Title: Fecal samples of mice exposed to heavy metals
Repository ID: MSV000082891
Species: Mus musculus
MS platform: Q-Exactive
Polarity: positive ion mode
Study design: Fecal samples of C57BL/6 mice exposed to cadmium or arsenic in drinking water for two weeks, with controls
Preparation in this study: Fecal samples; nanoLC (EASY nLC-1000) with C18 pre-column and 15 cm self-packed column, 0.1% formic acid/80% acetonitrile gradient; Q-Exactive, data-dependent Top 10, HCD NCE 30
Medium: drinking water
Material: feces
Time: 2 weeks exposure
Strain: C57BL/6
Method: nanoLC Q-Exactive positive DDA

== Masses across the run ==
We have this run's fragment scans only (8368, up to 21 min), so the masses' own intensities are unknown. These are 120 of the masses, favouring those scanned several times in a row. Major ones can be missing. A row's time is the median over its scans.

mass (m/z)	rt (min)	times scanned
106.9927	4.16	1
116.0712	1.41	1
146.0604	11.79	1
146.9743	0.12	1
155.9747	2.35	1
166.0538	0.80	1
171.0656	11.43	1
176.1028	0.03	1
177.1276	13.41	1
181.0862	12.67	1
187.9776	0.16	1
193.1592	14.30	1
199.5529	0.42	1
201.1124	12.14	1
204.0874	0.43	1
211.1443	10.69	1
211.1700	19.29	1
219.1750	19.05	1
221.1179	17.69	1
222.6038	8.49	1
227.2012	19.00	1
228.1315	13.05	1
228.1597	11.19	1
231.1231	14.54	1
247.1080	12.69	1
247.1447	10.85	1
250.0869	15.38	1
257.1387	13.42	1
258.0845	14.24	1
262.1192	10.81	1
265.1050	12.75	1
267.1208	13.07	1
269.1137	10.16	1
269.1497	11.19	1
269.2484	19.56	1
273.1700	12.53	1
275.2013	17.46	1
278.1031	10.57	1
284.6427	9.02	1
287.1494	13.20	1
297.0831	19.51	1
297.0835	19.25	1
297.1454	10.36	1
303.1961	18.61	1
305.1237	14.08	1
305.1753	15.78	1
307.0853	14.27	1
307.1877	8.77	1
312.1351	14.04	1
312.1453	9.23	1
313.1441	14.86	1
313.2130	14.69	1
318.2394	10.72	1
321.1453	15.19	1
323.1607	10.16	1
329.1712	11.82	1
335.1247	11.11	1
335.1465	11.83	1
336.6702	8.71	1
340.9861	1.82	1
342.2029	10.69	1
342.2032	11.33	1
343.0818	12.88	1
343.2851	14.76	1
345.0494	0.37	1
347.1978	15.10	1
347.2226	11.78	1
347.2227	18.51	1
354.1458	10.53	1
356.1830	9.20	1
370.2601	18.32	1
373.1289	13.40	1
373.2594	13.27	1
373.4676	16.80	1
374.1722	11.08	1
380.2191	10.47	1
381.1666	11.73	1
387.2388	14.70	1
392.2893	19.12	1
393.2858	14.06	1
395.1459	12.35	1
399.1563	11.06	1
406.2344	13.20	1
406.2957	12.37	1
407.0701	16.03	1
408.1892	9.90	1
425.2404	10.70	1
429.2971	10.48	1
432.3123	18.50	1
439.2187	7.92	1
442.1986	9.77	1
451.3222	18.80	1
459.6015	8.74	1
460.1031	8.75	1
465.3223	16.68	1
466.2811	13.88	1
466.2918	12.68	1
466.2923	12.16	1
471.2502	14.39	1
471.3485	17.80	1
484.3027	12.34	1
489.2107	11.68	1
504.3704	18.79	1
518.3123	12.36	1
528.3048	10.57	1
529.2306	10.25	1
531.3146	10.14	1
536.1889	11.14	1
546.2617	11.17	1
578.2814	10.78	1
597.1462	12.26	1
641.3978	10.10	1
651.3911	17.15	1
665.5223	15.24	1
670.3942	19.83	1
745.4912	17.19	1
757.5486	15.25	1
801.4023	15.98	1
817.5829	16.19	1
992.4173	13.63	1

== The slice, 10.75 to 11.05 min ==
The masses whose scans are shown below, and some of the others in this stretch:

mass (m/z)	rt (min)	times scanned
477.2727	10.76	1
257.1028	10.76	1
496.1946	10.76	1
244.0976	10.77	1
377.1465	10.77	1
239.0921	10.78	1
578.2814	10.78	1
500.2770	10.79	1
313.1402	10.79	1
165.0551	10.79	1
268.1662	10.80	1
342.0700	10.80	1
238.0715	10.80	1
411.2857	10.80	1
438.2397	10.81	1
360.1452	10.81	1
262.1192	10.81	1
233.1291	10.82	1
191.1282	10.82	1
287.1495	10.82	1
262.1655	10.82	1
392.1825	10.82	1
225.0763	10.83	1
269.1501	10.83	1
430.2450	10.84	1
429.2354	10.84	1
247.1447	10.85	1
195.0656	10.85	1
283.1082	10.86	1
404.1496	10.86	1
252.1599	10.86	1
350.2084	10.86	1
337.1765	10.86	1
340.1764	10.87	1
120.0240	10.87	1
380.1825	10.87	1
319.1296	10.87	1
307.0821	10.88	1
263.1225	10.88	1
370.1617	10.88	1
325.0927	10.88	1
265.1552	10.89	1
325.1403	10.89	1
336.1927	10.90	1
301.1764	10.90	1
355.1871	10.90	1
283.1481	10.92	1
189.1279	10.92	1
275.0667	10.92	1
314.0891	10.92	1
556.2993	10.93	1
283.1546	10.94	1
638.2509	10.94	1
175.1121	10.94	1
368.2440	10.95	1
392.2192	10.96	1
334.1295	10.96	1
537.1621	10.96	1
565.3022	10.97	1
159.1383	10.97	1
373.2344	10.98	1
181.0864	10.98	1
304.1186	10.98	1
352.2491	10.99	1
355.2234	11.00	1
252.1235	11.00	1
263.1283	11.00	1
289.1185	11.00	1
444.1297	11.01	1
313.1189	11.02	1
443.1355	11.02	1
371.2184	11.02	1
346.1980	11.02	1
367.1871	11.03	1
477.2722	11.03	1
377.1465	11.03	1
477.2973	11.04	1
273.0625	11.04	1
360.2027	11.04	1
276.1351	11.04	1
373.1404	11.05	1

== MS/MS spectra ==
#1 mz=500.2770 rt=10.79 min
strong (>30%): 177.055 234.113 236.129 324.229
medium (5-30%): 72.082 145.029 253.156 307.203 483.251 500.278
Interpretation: The ion is C27H38N3O6+. Confidence 1.00.
Peak formulas, by exact mass:
- m/z 72.082 C4H10N+
- m/z 145.029 C9H5O2+
- m/z 177.055 C10H9O3+
- m/z 234.113 C13H16NO3+
- m/z 236.129 C13H18NO3+
- m/z 253.156 C13H21N2O3+
- m/z 307.203 C17H27N2O3+
- m/z 324.229 C17H30N3O3+
- m/z 483.251 C27H35N2O6+ (loss of NH3)
- m/z 500.278 C27H38N3O6+ (precursor)

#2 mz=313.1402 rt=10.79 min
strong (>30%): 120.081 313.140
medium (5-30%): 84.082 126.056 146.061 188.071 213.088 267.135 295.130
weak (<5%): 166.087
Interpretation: C14H21N2O6+; most likely C14H20N2O6 as [M+H]+. No structure assigned. Confidence 0.79.
Peak formulas, by exact mass:
- m/z 84.082 C5H10N+
- m/z 120.081 C8H10N+
- m/z 126.056 C6H8NO2+
- m/z 146.061 C9H8NO+
- m/z 166.087 C9H12NO2+
- m/z 188.071 C11H10NO2+
- m/z 213.088 C9H13N2O4+
- m/z 267.135 C13H19N2O4+ (loss of CH2O2)
- m/z 295.130 C14H19N2O5+ (loss of H2O)
- m/z 313.140 C14H21N2O6+ (precursor)

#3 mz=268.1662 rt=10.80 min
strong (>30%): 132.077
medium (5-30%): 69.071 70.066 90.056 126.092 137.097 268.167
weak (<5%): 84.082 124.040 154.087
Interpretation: C13H22N3O3+; most likely C13H21N3O3 as [M+H]+. No structure assigned. Confidence 0.75. Likely class: Carboxylic acids and derivatives.
Peak formulas, by exact mass:
- m/z 69.071 C5H9+
- m/z 70.066 C4H8N+
- m/z 84.082 C5H10N+
- m/z 90.056 C3H8NO2+
- m/z 124.040 C6H6NO2+
- m/z 126.092 C7H12NO+
- m/z 132.077 C4H10N3O2+
- m/z 137.097 C9H13O+
- m/z 154.087 C8H12NO2+
- m/z 268.167 C13H22N3O3+ (precursor)

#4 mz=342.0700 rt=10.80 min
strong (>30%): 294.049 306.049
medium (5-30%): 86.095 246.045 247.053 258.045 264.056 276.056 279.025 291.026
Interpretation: Neutral losses: 2 H2O to 306.049. No formula scored well. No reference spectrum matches.

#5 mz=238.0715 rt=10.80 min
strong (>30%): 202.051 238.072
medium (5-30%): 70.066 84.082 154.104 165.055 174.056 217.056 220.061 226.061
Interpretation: The ion is C11H12NO5+. Confidence 0.94.
Peak formulas, by exact mass:
- m/z 70.066 C4H8N+
- m/z 165.055 C9H9O3+ (loss of C2H3NO2)
- m/z 174.056 C10H8NO2+ (loss of CH2O2 + H2O)
- m/z 202.051 C11H8NO3+ (loss of 2 H2O)
- m/z 220.061 C11H10NO4+ (loss of H2O)
- m/z 238.072 C11H12NO5+ (precursor)

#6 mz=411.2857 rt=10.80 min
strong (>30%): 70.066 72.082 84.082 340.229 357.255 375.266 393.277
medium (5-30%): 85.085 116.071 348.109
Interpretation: Best ion formula, uncertain: C22H39N2O5+. A better scan would help confirm this. Confidence 0.90.
Peak formulas, by exact mass:
- m/z 70.066 C4H8N+
- m/z 72.082 C4H10N+
- m/z 84.082 C5H10N+
- m/z 116.071 C5H10NO2+
- m/z 340.229 C22H30NO2+
- m/z 357.255 C22H33N2O2+ (loss of 3 H2O)
- m/z 375.266 C22H35N2O3+ (loss of 2 H2O)
- m/z 393.277 C22H37N2O4+ (loss of H2O)

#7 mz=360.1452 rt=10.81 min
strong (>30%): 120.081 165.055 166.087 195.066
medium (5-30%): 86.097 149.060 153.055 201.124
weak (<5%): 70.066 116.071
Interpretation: C19H22NO6+; most likely C19H21NO6 as [M+H]+. No structure assigned. Confidence 0.85.
Peak formulas, by exact mass:
- m/z 86.097 C5H12N+
- m/z 120.081 C8H10N+
- m/z 149.060 C9H9O2+
- m/z 153.055 C8H9O3+
- m/z 165.055 C9H9O3+
- m/z 166.087 C9H12NO2+
- m/z 195.066 C10H11O4+

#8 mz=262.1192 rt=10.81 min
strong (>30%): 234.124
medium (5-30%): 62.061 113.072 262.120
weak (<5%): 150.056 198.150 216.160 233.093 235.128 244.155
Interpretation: C13H16N3O3+; most likely C13H15N3O3 as [M+H]+. No structure assigned. Confidence 0.96.
Peak formulas, by exact mass:
- m/z 62.061 C2H8NO+
- m/z 113.072 C5H9N2O+
- m/z 233.093 C12H13N2O3+ (loss of CH3N)
- m/z 234.124 C12H16N3O2+ (loss of CO)
- m/z 262.120 C13H16N3O3+ (precursor)

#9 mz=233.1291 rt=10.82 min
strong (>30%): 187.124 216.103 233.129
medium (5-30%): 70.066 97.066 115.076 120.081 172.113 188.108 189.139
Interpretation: The ion is C13H17N2O2+. Confidence 0.99.
Peak formulas, by exact mass:
- m/z 70.066 C4H8N+
- m/z 97.066 C6H9O+
- m/z 115.076 C6H11O2+
- m/z 120.081 C8H10N+
- m/z 172.113 C12H14N+ (loss of CH3NO2)
- m/z 187.124 C12H15N2+ (loss of CH2O2)
- m/z 188.108 C12H14NO+ (loss of CH3NO)
- m/z 189.139 C12H17N2+ (loss of CO2)
- m/z 216.103 C13H14NO2+ (loss of NH3)
- m/z 233.129 C13H17N2O2+ (precursor)

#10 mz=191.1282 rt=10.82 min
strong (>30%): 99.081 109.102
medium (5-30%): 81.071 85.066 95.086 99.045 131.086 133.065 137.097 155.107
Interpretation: C9H19O4+; most likely C9H18O4 as [M+H]+. No structure assigned. Confidence 0.96.
Peak formulas, by exact mass:
- m/z 81.071 C6H9+
- m/z 85.066 C5H9O+
- m/z 95.086 C7H11+
- m/z 99.045 C5H7O2+
- m/z 99.081 C6H11O+ (loss of C3H8O3)
- m/z 109.102 C8H13+
- m/z 137.097 C9H13O+ (loss of 3 H2O)
- m/z 155.107 C9H15O2+ (loss of 2 H2O)

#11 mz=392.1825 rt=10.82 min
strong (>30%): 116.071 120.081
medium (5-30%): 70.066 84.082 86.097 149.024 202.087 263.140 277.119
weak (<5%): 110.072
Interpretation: C19H26N3O6+; most likely C19H25N3O6 as [M+H]+. No structure assigned. Confidence 0.97.
Possible structures for C19H25N3O6 [M+H]+ (probability):
- 0.20 NC(CCC(=O)NC(Cc1ccccc1)C(=O)N1CCCC1C(=O)O)C(=O)O (in silico)
- 0.80 none of these
Peak formulas, by exact mass:
- m/z 70.066 C4H8N+
- m/z 84.082 C5H10N+
- m/z 86.097 C5H12N+
- m/z 116.071 C5H10NO2+
- m/z 120.081 C8H10N+
- m/z 149.024 C8H5O3+
- m/z 202.087 C12H12NO2+
- m/z 263.140 C14H19N2O3+
- m/z 277.119 C14H17N2O4+

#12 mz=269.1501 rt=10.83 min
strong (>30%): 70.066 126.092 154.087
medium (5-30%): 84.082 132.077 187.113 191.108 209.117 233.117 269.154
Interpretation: C13H21N2O4+; most likely C13H20N2O4 as [M+H]+. No structure assigned. Confidence 0.97.
Possible structures for C13H20N2O4 [M+H]+ (probability):
- 0.18 CCC(=O)N1CCCC1C(=O)N1CCCC1C(=O)O (in silico)
- 0.82 none of these
Peak formulas, by exact mass:
- m/z 70.066 C4H8N+
- m/z 84.082 C5H10N+
- m/z 126.092 C7H12NO+
- m/z 154.087 C8H12NO2+
- m/z 191.108 C12H15O2+ (loss of CH6N2O2)
- m/z 209.117 C12H17O3+ (loss of CH4N2O)
- m/z 269.154 C13H21N2O4+ (precursor)

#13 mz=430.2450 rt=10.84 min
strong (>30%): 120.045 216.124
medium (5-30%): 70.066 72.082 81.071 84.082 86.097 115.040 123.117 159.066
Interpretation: By mass alone: 123.117 C9H15+, 115.040 C5H7O3+, 86.097 C5H12N+, 84.082 C5H10N+, 81.071 C6H9+, 72.082 C4H10N+, 70.066 C4H8N+. No formula scored well. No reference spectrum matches.

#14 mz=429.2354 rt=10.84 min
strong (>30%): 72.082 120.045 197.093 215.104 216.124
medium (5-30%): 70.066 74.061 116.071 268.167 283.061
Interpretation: C19H33N4O7+; most likely C19H32N4O7 as [M+H]+. No structure assigned. Confidence 0.87.
Possible structures for C19H32N4O7 [M+H]+ (probability):
- 0.13 CC(=O)NC(C)C(=O)NC(C(=O)NC(C(=O)N1CCCC1C(=O)O)C(C)C)C(C)O (in silico)
- 0.87 none of these
Peak formulas, by exact mass:
- m/z 70.066 C4H8N+
- m/z 72.082 C4H10N+
- m/z 74.061 C3H8NO+
- m/z 116.071 C5H10NO2+
- m/z 120.045 C7H6NO+
- m/z 197.093 C9H13N2O3+
- m/z 215.104 C9H15N2O4+
- m/z 216.124 C10H18NO4+
- m/z 268.167 C13H22N3O3+

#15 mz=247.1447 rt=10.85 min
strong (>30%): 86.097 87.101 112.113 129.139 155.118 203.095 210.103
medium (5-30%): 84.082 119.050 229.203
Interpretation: Best ion formula, uncertain: C14H19N2O2+. A better scan would help confirm this. Confidence 0.83.
Peak formulas, by exact mass:
- m/z 84.082 C5H10N+
- m/z 86.097 C5H12N+
- m/z 112.113 C7H14N+
- m/z 119.050 C8H7O+
- m/z 155.118 C8H15N2O+ (loss of C6H4O)
- m/z 203.095 C12H13NO2+•

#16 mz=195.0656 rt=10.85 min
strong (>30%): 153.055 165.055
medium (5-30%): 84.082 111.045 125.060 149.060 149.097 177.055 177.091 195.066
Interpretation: The ion is C10H11O4+. Confidence 0.99.
Peak formulas, by exact mass:
- m/z 111.045 C6H7O2+ (loss of C4H4O2)
- m/z 125.060 C7H9O2+ (loss of C3H2O2)
- m/z 149.060 C9H9O2+ (loss of CH2O2)
- m/z 153.055 C8H9O3+ (loss of C2H2O)
- m/z 165.055 C9H9O3+ (loss of CH2O)
- m/z 177.055 C10H9O3+ (loss of H2O)
- m/z 195.066 C10H11O4+ (precursor)

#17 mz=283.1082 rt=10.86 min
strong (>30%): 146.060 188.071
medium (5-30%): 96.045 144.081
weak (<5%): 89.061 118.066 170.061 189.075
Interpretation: The ion is C16H15N2O3+. Confidence 0.94.
Possible structures for C16H15N2O3 [M]+ (probability):
- 0.23 O=C(O)C(Cc1c[nH]c2ccccc12)[n+]1cccc(O)c1 (in silico)
- 0.77 none of these
Peak formulas, by exact mass:
- m/z 96.045 C5H6NO+
- m/z 144.081 C10H10N+
- m/z 146.060 C9H8NO+
- m/z 188.071 C11H10NO2+ (loss of C5H5NO)

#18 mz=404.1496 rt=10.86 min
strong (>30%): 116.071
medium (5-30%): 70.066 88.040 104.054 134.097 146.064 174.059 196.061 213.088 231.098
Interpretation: C16H26N3O7S+; most likely C16H25N3O7S as [M+H]+. No structure assigned. Confidence 0.99.
Possible structures for C16H25N3O7S [M+H]+ (probability):
- 0.22 CSCCC(NC(C)=O)C(=O)NC(CC(=O)O)C(=O)N1CCCC1C(=O)O (in silico)
- 0.78 none of these
Peak formulas, by exact mass:
- m/z 70.066 C4H8N+
- m/z 88.040 C3H6NO2+
- m/z 104.054 C4H10NS+
- m/z 116.071 C5H10NO2+
- m/z 134.097 C9H12N+
- m/z 146.064 C6H12NOS+
- m/z 174.059 C7H12NO2S+
- m/z 196.061 C9H10NO4+
- m/z 213.088 C9H13N2O4+
- m/z 231.098 C9H15N2O5+

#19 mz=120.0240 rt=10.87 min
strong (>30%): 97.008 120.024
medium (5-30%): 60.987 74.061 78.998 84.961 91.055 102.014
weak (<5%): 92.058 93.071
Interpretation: Neutral losses: H2O to 102.014. No formula scored well. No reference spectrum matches.

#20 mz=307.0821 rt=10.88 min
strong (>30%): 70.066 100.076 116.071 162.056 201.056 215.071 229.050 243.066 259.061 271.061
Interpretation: Neutral losses: 2 H2O to 271.061, CH2O2 + H2O to 243.066. By mass alone: 116.071 C5H10NO2+, 100.076 C5H10NO+, 70.066 C4H8N+. Commonly read as 70.066 (proline immonium), though other structures fit. No formula scored well. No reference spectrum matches.

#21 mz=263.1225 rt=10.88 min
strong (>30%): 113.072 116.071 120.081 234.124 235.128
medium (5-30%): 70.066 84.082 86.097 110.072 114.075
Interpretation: C13H16N3O3+; most likely C13H15N3O3 as [M+H]+. No structure assigned. The selected precursor is its M+1 isotope peak. Confidence 0.82.

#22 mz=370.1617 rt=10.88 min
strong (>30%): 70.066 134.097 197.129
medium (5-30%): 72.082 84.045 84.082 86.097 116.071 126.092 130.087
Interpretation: Best ion formula, uncertain: C16H24N3O7+. Confidence 0.63.
Peak formulas, by exact mass:
- m/z 70.066 C4H8N+
- m/z 72.082 C4H10N+
- m/z 84.045 C4H6NO+
- m/z 84.082 C5H10N+
- m/z 86.097 C5H12N+
- m/z 116.071 C5H10NO2+
- m/z 126.092 C7H12NO+
- m/z 130.087 C6H12NO2+
- m/z 134.097 C9H12N+
- m/z 197.129 C10H17N2O2+

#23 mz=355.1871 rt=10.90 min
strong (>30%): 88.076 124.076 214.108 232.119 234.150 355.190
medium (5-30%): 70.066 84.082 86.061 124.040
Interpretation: Best ion formula, uncertain: C17H27N2O6+. This ion alone may not settle the call. Confidence 0.81.
Peak formulas, by exact mass:
- m/z 70.066 C4H8N+
- m/z 84.082 C5H10N+
- m/z 86.061 C4H8NO+
- m/z 88.076 C4H10NO+
- m/z 124.040 C6H6NO2+
- m/z 124.076 C7H10NO+
- m/z 214.108 C10H16NO4+
- m/z 232.119 C10H18NO5+
- m/z 234.150 C14H20NO2+
- m/z 355.190 C17H27N2O6+ (precursor)

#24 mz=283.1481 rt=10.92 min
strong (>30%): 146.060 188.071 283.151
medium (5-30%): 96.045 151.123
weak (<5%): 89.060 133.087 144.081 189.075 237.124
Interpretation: By mass alone: 151.123 C9H15N2+, 96.045 C5H6NO+. Formula candidates: C14H23N2O2S+, score 0.16. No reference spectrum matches.

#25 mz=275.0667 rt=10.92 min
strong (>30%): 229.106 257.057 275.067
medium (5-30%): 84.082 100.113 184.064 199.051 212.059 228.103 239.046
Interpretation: C13H11N2O5+; most likely C13H10N2O5 as [M+H]+. No structure assigned. Confidence 0.77.
Peak formulas, by exact mass:
- m/z 184.064 C11H8N2O+•
- m/z 199.051 C11H7N2O2+ (loss of C2H4O3)
- m/z 212.059 C12H8N2O2+•
- m/z 239.046 C13H7N2O3+ (loss of 2 H2O)
- m/z 257.057 C13H9N2O4+ (loss of H2O)
- m/z 275.067 C13H11N2O5+ (precursor)

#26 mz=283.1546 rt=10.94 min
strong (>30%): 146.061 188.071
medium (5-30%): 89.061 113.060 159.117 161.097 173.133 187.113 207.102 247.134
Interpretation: Neutral losses: 2 H2O to 247.134. By mass alone: 173.133 C13H17+, 159.117 C12H15+, 113.060 C6H9O2+, 89.061 C4H9O2+. No formula scored well. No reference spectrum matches.

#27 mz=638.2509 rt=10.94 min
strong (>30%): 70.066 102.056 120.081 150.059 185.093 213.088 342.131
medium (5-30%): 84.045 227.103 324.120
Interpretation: C28H40N5O10S+; most likely C28H39N5O10S as [M+H]+. No structure assigned. Confidence 0.99.
Possible structures for C28H39N5O10S [M+H]+ (probability):
- 0.19 CSCCC(NC(=O)C(Cc1ccccc1)NC(=O)C(CCC(=O)O)NC(=O)C1CCCN1C(=O)C(N)CC(=O)O)C(=O)O (in silico)
- 0.81 none of these
Peak formulas, by exact mass:
- m/z 70.066 C4H8N+
- m/z 84.045 C4H6NO+
- m/z 102.056 C4H8NO2+
- m/z 120.081 C8H10N+
- m/z 150.059 C5H12NO2S+
- m/z 185.093 C8H13N2O3+
- m/z 213.088 C9H13N2O4+
- m/z 227.103 C10H15N2O4+
- m/z 324.120 C14H18N3O6+

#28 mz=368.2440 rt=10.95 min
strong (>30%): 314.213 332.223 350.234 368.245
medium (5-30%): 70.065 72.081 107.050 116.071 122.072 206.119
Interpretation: The ion is C20H34NO5+. Confidence 0.99.
Peak formulas, by exact mass:
- m/z 70.065 C4H8N+
- m/z 72.081 C4H10N+
- m/z 107.050 C7H7O+
- m/z 116.071 C5H10NO2+
- m/z 206.119 C12H16NO2+
- m/z 314.213 C20H28NO2+ (loss of 3 H2O)
- m/z 332.223 C20H30NO3+ (loss of 2 H2O)
- m/z 350.234 C20H32NO4+ (loss of H2O)
- m/z 368.245 C20H34NO5+ (precursor)

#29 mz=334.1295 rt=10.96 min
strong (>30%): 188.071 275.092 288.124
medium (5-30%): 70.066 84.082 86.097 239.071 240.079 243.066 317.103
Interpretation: The ion is C17H20NO6+. Confidence 1.00.
Peak formulas, by exact mass:
- m/z 70.066 C4H8N+
- m/z 84.082 C5H10N+
- m/z 86.097 C5H12N+
- m/z 188.071 C11H10NO2+
- m/z 239.071 C15H11O3+
- m/z 243.066 C14H11O4+ (loss of C3H9NO2)
- m/z 275.092 C15H15O5+ (loss of C2H5NO)
- m/z 288.124 C16H18NO4+ (loss of CH2O2)
- m/z 317.103 C17H17O6+ (loss of NH3)

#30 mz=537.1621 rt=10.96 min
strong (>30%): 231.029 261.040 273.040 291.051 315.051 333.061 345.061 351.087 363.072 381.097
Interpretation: No formula scored well. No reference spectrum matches.

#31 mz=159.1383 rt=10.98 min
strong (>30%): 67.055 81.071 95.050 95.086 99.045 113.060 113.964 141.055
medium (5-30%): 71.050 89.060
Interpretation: By mass alone: 89.060 C4H9O2+, 71.050 C4H7O+. Commonly read as 89.060 (polyethylene glycol unit), though other structures fit. No formula scored well. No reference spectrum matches.

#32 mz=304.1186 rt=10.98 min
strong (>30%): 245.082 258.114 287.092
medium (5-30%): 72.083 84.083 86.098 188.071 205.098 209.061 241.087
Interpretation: The ion is C16H18NO5+. Confidence 0.99.
Peak formulas, by exact mass:
- m/z 188.071 C11H10NO2+
- m/z 209.061 C14H9O2+
- m/z 241.087 C15H13O3+ (loss of CH5NO2)
- m/z 245.082 C14H13O4+ (loss of C2H5NO)
- m/z 258.114 C15H16NO3+ (loss of CH2O2)
- m/z 287.092 C16H15O5+ (loss of NH3)

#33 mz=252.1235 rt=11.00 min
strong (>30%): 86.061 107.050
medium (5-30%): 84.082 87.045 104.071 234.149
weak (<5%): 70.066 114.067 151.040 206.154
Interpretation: C13H18NO4+; most likely C13H17NO4 as [M+H]+. No structure assigned. Confidence 0.95.
Possible structures for C13H17NO4 [M+H]+ (probability):
- 0.21 O=C(O)CCCNC(=O)CCc1ccc(O)cc1 (in silico)
- 0.79 none of these
Peak formulas, by exact mass:
- m/z 84.082 C5H10N+
- m/z 86.061 C4H8NO+
- m/z 87.045 C4H7O2+
- m/z 104.071 C4H10NO2+
- m/z 107.050 C7H7O+

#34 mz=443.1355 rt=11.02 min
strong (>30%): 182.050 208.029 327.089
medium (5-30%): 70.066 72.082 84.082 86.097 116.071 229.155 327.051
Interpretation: C16H23N6O7S+; most likely C16H22N6O7S as [M+H]+. No structure assigned. Confidence 0.94.
Possible structures for C16H22N6O7S [M+H]+ (probability):
- 0.22 CSc1nc(NC(=O)NC(C(=O)O)C(C)O)c2ncn(C3CC(O)C(CO)O3)c2n1 (in silico)
- 0.78 none of these
Peak formulas, by exact mass:
- m/z 70.066 C4H8N+
- m/z 72.082 C4H10N+
- m/z 84.082 C5H10N+
- m/z 86.097 C5H12N+
- m/z 116.071 C5H10NO2+
- m/z 327.089 C11H15N6O4S+

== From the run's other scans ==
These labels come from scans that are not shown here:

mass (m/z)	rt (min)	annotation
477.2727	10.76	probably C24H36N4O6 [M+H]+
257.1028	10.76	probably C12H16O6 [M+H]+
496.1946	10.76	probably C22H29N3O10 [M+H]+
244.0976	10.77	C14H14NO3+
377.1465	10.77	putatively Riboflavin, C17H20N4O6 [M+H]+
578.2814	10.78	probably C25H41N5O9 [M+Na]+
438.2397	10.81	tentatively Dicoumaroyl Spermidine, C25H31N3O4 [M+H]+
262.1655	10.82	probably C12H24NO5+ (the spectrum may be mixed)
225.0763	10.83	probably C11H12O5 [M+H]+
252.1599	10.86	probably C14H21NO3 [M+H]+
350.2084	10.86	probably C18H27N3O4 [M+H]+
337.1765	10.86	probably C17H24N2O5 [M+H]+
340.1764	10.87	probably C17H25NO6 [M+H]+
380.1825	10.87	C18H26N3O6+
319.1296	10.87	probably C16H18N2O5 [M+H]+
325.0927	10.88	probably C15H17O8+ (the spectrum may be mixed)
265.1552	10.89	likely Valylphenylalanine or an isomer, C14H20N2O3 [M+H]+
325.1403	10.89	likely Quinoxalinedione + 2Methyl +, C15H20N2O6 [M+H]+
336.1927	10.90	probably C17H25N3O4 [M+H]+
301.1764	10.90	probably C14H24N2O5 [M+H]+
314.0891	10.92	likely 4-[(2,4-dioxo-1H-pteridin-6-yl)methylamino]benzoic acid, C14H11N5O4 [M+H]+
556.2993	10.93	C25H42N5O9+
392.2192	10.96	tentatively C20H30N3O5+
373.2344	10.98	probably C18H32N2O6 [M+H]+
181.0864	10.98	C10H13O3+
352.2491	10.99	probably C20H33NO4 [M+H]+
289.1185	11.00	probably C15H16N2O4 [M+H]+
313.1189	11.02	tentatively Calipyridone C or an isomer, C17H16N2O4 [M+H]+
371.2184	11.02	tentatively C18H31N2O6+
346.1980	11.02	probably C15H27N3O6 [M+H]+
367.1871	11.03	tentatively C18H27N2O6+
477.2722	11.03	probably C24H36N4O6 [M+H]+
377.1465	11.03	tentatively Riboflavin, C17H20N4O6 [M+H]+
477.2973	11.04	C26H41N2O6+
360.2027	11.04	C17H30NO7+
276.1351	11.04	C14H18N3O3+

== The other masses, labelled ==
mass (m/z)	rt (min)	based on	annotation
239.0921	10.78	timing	probably [M+H-H2O]+ of the molecule that gives 257.1028 (C12H16O6)
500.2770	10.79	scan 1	C27H38N3O6+
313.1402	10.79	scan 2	probably C14H20N2O6 [M+H]+
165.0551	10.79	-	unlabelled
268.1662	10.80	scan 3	probably C13H21N3O3 [M+H]+
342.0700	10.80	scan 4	unlabelled
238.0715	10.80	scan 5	C11H12NO5+
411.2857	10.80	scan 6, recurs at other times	tentatively C22H39N2O5+ (perhaps background, or a peak's tail)
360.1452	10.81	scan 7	probably C19H21NO6 [M+H]+
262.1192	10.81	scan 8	probably C13H15N3O3 [M+H]+
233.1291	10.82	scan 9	C13H17N2O2+
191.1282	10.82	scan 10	probably C9H18O4 [M+H]+
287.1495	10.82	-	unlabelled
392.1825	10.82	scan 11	probably C19H25N3O6 [M+H]+
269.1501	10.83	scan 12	probably C13H20N2O4 [M+H]+
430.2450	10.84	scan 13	unlabelled
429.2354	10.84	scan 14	probably C19H32N4O7 [M+H]+
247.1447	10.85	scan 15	tentatively C14H19N2O2+
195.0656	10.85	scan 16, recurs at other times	C10H11O4+ (perhaps background, or a peak's tail)
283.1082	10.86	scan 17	C16H15N2O3+
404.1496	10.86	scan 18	probably C16H25N3O7S [M+H]+
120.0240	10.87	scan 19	unlabelled
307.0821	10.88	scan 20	unlabelled
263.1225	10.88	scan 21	perhaps an isotope peak of C13H16N3O3+
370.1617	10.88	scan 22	tentatively C16H24N3O7+
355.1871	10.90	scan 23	tentatively C17H27N2O6+
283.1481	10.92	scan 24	unlabelled
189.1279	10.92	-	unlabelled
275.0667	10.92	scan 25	probably C13H10N2O5 [M+H]+
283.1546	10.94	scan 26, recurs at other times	unlabelled (perhaps background, or a peak's tail)
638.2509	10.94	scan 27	probably C28H39N5O10S [M+H]+
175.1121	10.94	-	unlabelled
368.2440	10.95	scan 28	C20H34NO5+
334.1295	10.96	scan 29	C17H20NO6+
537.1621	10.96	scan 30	unlabelled
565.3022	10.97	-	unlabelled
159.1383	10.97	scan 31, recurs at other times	unlabelled (perhaps background, or a peak's tail)
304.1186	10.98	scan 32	C16H18NO5+
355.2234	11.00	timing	probably [M+H-H2O]+ of the molecule that gives 373.2344 (C18H32N2O6)
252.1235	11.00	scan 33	probably C13H17NO4 [M+H]+
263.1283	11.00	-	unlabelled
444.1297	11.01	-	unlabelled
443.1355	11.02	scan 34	probably C16H22N6O7S [M+H]+
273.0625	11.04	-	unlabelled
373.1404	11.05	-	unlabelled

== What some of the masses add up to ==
- At 10.76 min, 2 masses probably come from one molecule, C12H16O6: 257.1028 [M+H]+ and 239.0921 [M+H-H2O]+.
- At 10.98 min, 2 masses probably come from one molecule, C18H32N2O6: 373.2344 [M+H]+ and 355.2234 [M+H-H2O]+.